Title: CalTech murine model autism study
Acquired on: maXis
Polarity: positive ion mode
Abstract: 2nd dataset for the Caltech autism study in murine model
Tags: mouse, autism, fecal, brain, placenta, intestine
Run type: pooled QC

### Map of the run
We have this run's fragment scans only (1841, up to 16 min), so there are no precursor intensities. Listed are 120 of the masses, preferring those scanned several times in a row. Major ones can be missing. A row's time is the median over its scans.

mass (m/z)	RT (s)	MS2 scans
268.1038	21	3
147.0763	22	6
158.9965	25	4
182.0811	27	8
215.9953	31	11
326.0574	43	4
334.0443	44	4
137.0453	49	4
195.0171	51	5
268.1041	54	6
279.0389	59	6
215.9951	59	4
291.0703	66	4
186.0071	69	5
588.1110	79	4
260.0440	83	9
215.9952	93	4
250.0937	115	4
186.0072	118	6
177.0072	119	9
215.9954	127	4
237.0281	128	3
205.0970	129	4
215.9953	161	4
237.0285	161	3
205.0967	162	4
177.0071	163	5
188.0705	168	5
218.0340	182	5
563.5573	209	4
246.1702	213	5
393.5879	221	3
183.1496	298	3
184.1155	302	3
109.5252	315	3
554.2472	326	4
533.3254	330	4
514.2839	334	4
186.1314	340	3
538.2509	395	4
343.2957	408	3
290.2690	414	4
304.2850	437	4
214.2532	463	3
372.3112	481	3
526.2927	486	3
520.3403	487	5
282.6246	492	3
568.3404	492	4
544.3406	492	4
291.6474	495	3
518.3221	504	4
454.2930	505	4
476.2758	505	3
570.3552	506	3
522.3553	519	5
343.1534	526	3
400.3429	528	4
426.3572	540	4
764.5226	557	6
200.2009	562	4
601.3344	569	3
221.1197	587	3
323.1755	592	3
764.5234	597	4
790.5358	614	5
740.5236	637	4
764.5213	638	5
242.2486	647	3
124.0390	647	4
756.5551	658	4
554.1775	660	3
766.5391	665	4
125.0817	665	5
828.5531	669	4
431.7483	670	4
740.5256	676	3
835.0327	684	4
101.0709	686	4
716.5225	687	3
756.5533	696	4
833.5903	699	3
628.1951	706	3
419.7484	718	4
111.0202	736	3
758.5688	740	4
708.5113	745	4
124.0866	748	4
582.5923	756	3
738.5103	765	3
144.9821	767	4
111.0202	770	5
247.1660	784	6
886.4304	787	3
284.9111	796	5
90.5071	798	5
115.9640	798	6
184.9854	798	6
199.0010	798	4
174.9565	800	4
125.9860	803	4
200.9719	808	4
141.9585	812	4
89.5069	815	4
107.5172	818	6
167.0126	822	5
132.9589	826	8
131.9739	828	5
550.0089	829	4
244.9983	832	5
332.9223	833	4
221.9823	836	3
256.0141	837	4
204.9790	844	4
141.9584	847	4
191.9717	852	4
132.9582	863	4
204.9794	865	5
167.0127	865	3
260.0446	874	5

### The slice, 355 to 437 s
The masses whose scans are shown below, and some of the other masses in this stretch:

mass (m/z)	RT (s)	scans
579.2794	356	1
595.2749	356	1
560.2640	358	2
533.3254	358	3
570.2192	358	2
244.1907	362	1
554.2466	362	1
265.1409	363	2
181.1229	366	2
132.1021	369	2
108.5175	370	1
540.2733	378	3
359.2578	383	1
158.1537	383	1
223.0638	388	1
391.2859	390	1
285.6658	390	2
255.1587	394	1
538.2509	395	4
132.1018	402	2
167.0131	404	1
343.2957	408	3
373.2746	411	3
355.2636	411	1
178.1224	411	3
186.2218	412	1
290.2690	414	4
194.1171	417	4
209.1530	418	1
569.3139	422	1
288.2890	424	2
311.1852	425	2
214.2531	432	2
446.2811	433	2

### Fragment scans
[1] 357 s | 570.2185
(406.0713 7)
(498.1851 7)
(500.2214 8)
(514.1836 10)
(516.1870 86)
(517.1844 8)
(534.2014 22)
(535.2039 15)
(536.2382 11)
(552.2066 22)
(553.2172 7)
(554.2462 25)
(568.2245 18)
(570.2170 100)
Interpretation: Losses from the precursor: H2O to 552.2066, 3 H2O to 516.1870.

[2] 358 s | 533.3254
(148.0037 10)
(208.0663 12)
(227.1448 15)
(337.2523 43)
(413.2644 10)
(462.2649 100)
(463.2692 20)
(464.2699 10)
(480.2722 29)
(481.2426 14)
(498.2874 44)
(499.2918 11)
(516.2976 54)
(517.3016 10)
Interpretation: C26H45NO7S, [M+NH4]+: Taurocholic acid or an isomer (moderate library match). C12CCC(C(C)CCC(=O)NCCS(=O)(=O)O)C1(C)C(O)CC1C2C(O)CC2CC(O)CCC21C.
Assigned peaks:
- m/z 227.1448 C13H23OS+
- m/z 462.2649 C26H40NO4S+
- m/z 498.2874 C26H44NO6S+ loss of H2O + NH3
- m/z 516.2976 C26H46NO7S+ loss of NH3

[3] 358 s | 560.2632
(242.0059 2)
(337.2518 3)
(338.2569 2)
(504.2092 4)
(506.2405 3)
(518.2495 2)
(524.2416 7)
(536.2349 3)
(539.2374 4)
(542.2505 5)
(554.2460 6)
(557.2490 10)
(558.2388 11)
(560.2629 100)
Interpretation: Comes out with scan 2, and the two masses fit one molecule, C26H45NO7S, as [M+NH4]+ there and [M+2Na-H]+ here. Going by this scan only: Losses from the precursor: H2O to 542.2505, 2 H2O to 524.2416, C2H2O to 518.2495.

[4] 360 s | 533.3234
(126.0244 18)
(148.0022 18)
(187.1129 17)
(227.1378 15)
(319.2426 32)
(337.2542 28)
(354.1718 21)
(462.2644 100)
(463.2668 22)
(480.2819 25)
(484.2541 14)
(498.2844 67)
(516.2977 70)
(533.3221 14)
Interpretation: Tentatively Taurocholic acid, CC(CCC(=O)NCCS(=O)(=O)O)C1CCC2C3C(O)CC4CC(O)CCC4(C)C3CC(O)C12C or a related isomer (C26H45NO7S, [M+NH4]+). Estimated probability 0.59. Likely class: Steroids and steroid derivatives.
Assigned peaks:
- m/z 187.1129 C13H15O+
- m/z 227.1378 C11H19N2O3+
- m/z 462.2644 C26H40NO4S+
- m/z 498.2844 C26H44NO6S+ loss of H2O + NH3
- m/z 516.2977 C26H46NO7S+ loss of NH3
- m/z 533.3221 C26H49N2O7S+ precursor

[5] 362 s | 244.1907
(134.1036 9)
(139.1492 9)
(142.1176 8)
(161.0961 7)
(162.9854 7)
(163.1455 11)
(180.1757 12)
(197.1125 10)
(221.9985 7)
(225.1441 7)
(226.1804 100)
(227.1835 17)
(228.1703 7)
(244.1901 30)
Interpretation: Ion C13H26NO3+, likely [M+H]+ of C13H25NO3; structure open. Estimated probability 0.98.
Candidates for C13H25NO3 [M+H]+, with the chance of each:
- N-Undecanoylglycine, CCCCCCCCCCC(=O)NCC(=O)O (0.22)
- something else (0.78)
Assigned peaks:
- m/z 180.1757 C12H22N+ loss of CH2O2 + H2O
- m/z 226.1804 C13H24NO2+ loss of H2O
- m/z 244.1901 C13H26NO3+ precursor

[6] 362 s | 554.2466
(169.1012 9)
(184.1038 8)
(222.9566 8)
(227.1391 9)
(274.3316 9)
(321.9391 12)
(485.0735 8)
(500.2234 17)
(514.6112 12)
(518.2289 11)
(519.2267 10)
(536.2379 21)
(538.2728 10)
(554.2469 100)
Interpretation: Losses from the precursor: H2O to 536.2379.

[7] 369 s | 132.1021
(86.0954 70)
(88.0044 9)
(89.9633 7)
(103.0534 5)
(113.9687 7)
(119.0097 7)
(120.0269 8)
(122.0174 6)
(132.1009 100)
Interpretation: Ion C6H14NO2+, likely [M+H]+ of C6H13NO2; structure open. Estimated probability 0.99.
Candidates for C6H13NO2 [M+H]+, with the chance of each:
- Isoleucine, CCC(C)C(N)C(=O)O (0.18)
- Leucine, CC(C)CC(N)C(=O)O (0.04)
- something else (0.78)
Assigned peaks:
- m/z 86.0954 C5H12N+ loss of CH2O2
- m/z 132.1009 C6H14NO2+ precursor

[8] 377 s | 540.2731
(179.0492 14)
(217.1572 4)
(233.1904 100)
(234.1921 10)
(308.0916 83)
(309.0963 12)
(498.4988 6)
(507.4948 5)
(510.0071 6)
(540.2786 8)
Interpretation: Ion C26H42N3O7S+, likely [M+H]+ of C26H41N3O7S; structure open. Estimated probability 0.94. Likely class: Carboxylic acids and derivatives.
Assigned peaks:
- m/z 217.1572 C15H21O+
- m/z 233.1904 C16H25O+
- m/z 308.0916 C10H18N3O6S+
- m/z 540.2786 C26H42N3O7S+ precursor

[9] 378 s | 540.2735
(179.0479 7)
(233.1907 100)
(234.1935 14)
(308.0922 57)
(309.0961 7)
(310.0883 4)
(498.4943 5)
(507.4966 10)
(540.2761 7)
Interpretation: Ion C26H42N3O7S+, likely [M+H]+ of C26H41N3O7S; structure open. Estimated probability 0.94.
Assigned peaks:
- m/z 233.1907 C16H25O+
- m/z 540.2761 C26H42N3O7S+ precursor

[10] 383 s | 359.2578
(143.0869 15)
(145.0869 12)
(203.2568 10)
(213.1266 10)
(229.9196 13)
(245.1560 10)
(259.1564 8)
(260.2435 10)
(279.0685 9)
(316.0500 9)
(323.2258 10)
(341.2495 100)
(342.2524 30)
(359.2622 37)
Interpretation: Composition C23H35O3+; not identified further. Estimated probability 0.97.
Assigned peaks:
- m/z 145.0869 C7H13O3+
- m/z 213.1266 C15H17O+
- m/z 341.2495 C23H33O2+ loss of H2O

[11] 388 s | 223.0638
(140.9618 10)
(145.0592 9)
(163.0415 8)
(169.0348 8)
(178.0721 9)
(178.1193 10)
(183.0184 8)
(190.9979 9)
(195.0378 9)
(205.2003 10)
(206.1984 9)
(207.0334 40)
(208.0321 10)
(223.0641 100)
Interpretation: Losses from the precursor: C2H4O2 to 163.0415.

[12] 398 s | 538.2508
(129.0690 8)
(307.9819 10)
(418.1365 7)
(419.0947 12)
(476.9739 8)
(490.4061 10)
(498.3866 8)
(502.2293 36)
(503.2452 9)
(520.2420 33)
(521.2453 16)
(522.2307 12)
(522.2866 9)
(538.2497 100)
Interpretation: Losses from the precursor: H2O to 520.2420, 2 H2O to 502.2293.

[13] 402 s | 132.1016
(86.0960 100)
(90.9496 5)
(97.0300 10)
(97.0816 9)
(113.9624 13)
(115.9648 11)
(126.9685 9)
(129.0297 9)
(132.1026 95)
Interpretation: Tentatively Leucine, CC(C)CC(N)C(=O)O or a related isomer (C6H13NO2, [M+H]+). A better scan would help confirm this. Estimated probability 0.55.
Assigned peaks:
- m/z 86.0960 C5H12N+ loss of CH2O2
- m/z 132.1026 C6H14NO2+ precursor

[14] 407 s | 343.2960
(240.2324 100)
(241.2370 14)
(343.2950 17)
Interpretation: Composition C19H39N2O3+; not identified further. Estimated probability 0.98. Likely class: Carboxylic acids and derivatives. A better scan would help confirm this.
Assigned peaks:
- m/z 240.2324 C15H30NO+
- m/z 343.2950 C19H39N2O3+ precursor

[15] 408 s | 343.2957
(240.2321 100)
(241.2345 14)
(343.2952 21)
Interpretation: Composition C19H39N2O3+; not identified further. Estimated probability 1.00.
Assigned peaks:
- m/z 240.2321 C15H30NO+
- m/z 343.2952 C19H39N2O3+ precursor

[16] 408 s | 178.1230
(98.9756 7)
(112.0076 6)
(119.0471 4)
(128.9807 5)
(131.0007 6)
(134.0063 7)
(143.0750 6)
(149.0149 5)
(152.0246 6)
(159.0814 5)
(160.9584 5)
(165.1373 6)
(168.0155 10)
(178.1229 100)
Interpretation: Best ion formula, uncertain: C11H16NO+. A better scan would help confirm this.

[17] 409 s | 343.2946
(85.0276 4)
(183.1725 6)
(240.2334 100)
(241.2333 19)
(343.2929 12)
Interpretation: Composition C19H39N2O3+; not identified further. Estimated probability 0.98. Likely class: Carboxylic acids and derivatives. A better scan would help confirm this.
Assigned peaks:
- m/z 85.0276 C4H5O2+
- m/z 183.1725 C12H23O+
- m/z 240.2334 C15H30NO+
- m/z 343.2929 C19H39N2O3+ precursor

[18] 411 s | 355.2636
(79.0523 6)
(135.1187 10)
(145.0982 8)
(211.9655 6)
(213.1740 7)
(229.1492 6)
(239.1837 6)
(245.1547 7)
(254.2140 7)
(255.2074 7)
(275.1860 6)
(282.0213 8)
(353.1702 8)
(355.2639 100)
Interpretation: Best ion formula, uncertain: C24H35O2+.

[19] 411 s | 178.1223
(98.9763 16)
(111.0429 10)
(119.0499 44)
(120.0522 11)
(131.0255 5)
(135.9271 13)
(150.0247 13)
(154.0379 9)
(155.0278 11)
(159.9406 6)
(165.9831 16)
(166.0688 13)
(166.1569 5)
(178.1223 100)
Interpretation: Best ion formula, uncertain: C11H16NO+.

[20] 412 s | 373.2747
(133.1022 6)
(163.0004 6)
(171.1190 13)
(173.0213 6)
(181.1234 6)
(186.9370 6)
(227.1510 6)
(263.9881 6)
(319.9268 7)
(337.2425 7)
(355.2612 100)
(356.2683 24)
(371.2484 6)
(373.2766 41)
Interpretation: Composition C24H37O3+; not identified further. Estimated probability 0.92.
Assigned peaks:
- m/z 133.1022 C10H13+
- m/z 181.1234 C11H17O2+
- m/z 355.2612 C24H35O2+ loss of H2O
- m/z 373.2766 C24H37O3+ precursor

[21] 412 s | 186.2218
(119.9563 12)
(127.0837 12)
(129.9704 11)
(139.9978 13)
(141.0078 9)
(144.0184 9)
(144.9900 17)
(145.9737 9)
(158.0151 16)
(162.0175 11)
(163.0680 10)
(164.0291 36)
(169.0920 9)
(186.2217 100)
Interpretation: Best ion formula, uncertain: C12H28N+. Some main peaks are unassigned, so the spectrum may be mixed.

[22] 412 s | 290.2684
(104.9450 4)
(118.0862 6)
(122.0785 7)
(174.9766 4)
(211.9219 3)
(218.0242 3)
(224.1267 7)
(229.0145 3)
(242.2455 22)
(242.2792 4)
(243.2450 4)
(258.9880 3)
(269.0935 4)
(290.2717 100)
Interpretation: Unknown.

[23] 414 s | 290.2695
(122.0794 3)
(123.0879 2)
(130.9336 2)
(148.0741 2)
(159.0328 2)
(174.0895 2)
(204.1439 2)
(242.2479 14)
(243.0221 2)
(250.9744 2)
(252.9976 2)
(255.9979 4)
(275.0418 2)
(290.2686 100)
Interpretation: Best ion formula, uncertain: C16H36NO3+.

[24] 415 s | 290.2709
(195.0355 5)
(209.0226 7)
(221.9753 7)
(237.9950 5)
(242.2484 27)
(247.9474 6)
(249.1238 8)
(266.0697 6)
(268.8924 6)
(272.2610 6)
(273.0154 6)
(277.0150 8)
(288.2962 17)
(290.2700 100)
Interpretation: Best ion formula, uncertain: C16H36NO3+. A better scan would help confirm this.

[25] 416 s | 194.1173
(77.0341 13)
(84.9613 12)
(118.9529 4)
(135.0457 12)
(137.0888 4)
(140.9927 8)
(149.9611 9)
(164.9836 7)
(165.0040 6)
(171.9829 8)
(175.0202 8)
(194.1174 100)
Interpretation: Best ion formula, uncertain: C11H16NO2+.

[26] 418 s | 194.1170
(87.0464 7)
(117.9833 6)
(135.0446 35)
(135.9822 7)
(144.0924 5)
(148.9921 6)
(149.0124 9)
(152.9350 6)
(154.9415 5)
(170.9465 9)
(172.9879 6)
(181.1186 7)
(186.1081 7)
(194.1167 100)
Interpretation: Best ion formula, uncertain: C11H16NO2+.

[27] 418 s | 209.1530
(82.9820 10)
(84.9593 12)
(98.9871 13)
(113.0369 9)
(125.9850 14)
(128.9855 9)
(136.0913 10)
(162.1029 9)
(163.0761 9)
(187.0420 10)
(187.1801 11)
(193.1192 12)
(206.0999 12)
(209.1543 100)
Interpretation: Best ion formula, uncertain: C13H21O2+. The call may need more than this one scan.

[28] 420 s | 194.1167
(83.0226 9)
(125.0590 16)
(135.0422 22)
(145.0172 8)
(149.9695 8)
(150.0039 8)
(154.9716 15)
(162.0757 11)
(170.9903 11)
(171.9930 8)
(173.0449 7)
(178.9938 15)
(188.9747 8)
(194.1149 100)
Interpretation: Losses from the precursor: C3H9N to 135.0422.

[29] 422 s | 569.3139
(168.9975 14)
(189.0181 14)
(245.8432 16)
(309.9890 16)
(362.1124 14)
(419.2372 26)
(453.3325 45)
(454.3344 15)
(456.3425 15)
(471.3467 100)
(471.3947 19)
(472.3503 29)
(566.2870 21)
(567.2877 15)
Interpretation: Best ion formula, uncertain: C28H50NaO8S+. A better scan would help confirm this. Some main peaks are unassigned, so the spectrum may be mixed.

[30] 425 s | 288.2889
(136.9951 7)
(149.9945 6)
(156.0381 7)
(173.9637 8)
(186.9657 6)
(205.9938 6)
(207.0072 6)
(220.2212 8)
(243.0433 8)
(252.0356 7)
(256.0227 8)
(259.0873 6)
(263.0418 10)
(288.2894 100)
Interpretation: Composition C17H38NO2+; not identified further. A better scan would help confirm this.

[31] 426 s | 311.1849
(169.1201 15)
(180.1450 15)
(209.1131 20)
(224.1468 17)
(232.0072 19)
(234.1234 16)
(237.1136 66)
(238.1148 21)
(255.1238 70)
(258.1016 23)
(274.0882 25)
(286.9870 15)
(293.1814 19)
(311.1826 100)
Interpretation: Best ion formula, uncertain: C17H27O5+. A better scan would help confirm this. Some main peaks are unassigned, so the spectrum may be mixed.

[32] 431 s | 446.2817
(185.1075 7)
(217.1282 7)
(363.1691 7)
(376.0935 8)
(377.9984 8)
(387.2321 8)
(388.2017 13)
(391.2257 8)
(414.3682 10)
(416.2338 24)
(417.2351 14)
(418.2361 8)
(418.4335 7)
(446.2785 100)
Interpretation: Best ion formula, uncertain: C28H36N3O2+. A better scan would help confirm this.

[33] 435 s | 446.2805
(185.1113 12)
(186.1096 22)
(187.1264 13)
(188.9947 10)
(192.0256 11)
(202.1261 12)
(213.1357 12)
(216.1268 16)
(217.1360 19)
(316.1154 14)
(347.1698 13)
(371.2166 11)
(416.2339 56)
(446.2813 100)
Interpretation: Best ion formula, uncertain: C28H36N3O2+. A better scan would help confirm this.

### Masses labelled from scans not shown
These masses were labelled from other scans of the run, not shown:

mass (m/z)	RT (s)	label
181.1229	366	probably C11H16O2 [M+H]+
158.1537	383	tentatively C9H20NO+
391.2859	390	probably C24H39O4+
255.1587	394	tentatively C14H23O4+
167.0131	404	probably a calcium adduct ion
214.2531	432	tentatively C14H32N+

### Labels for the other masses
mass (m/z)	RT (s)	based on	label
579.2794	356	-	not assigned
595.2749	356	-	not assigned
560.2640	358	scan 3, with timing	probably [M+2Na-H]+ of the molecule that gives 533.3254 (tentatively Taurocholic acid or an isomer)
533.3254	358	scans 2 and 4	tentatively Taurocholic acid or an isomer, C26H45NO7S [M+NH4]+
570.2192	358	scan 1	not assigned
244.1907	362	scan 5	probably C13H25NO3 [M+H]+
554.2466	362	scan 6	not assigned
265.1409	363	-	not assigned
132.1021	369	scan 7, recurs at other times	probably C6H13NO2 [M+H]+ (perhaps background, or a peak's tail)
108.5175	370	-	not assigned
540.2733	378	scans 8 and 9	probably C26H41N3O7S [M+H]+
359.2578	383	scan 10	C23H35O3+
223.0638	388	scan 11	not assigned
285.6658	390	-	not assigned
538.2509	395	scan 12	not assigned
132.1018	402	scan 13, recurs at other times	tentatively Leucine or an isomer, C6H13NO2 [M+H]+ (perhaps background, or a peak's tail)
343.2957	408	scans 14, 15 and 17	probably C19H39N2O3+
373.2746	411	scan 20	C24H37O3+
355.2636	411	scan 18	tentatively C24H35O2+
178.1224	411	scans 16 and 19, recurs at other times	tentatively C11H16NO+ (perhaps background, or a peak's tail)
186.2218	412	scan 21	tentatively C12H28N+ (the spectrum may be mixed)
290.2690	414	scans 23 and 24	tentatively C16H36NO3+
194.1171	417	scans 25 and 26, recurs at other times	tentatively C11H16NO2+ (perhaps background, or a peak's tail)
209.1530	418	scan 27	tentatively C13H21O2+
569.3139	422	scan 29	tentatively C28H50NaO8S+ (the spectrum may be mixed)
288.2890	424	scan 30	probably C17H38NO2+
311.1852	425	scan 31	tentatively C17H27O5+ (the spectrum may be mixed)
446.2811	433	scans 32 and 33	tentatively C28H36N3O2+

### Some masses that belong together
- At 358 s, 2 masses probably come from one molecule, tentatively Taurocholic acid or an isomer (C26H45NO7S): 533.3254 [M+NH4]+ and 560.2640 [M+2Na-H]+.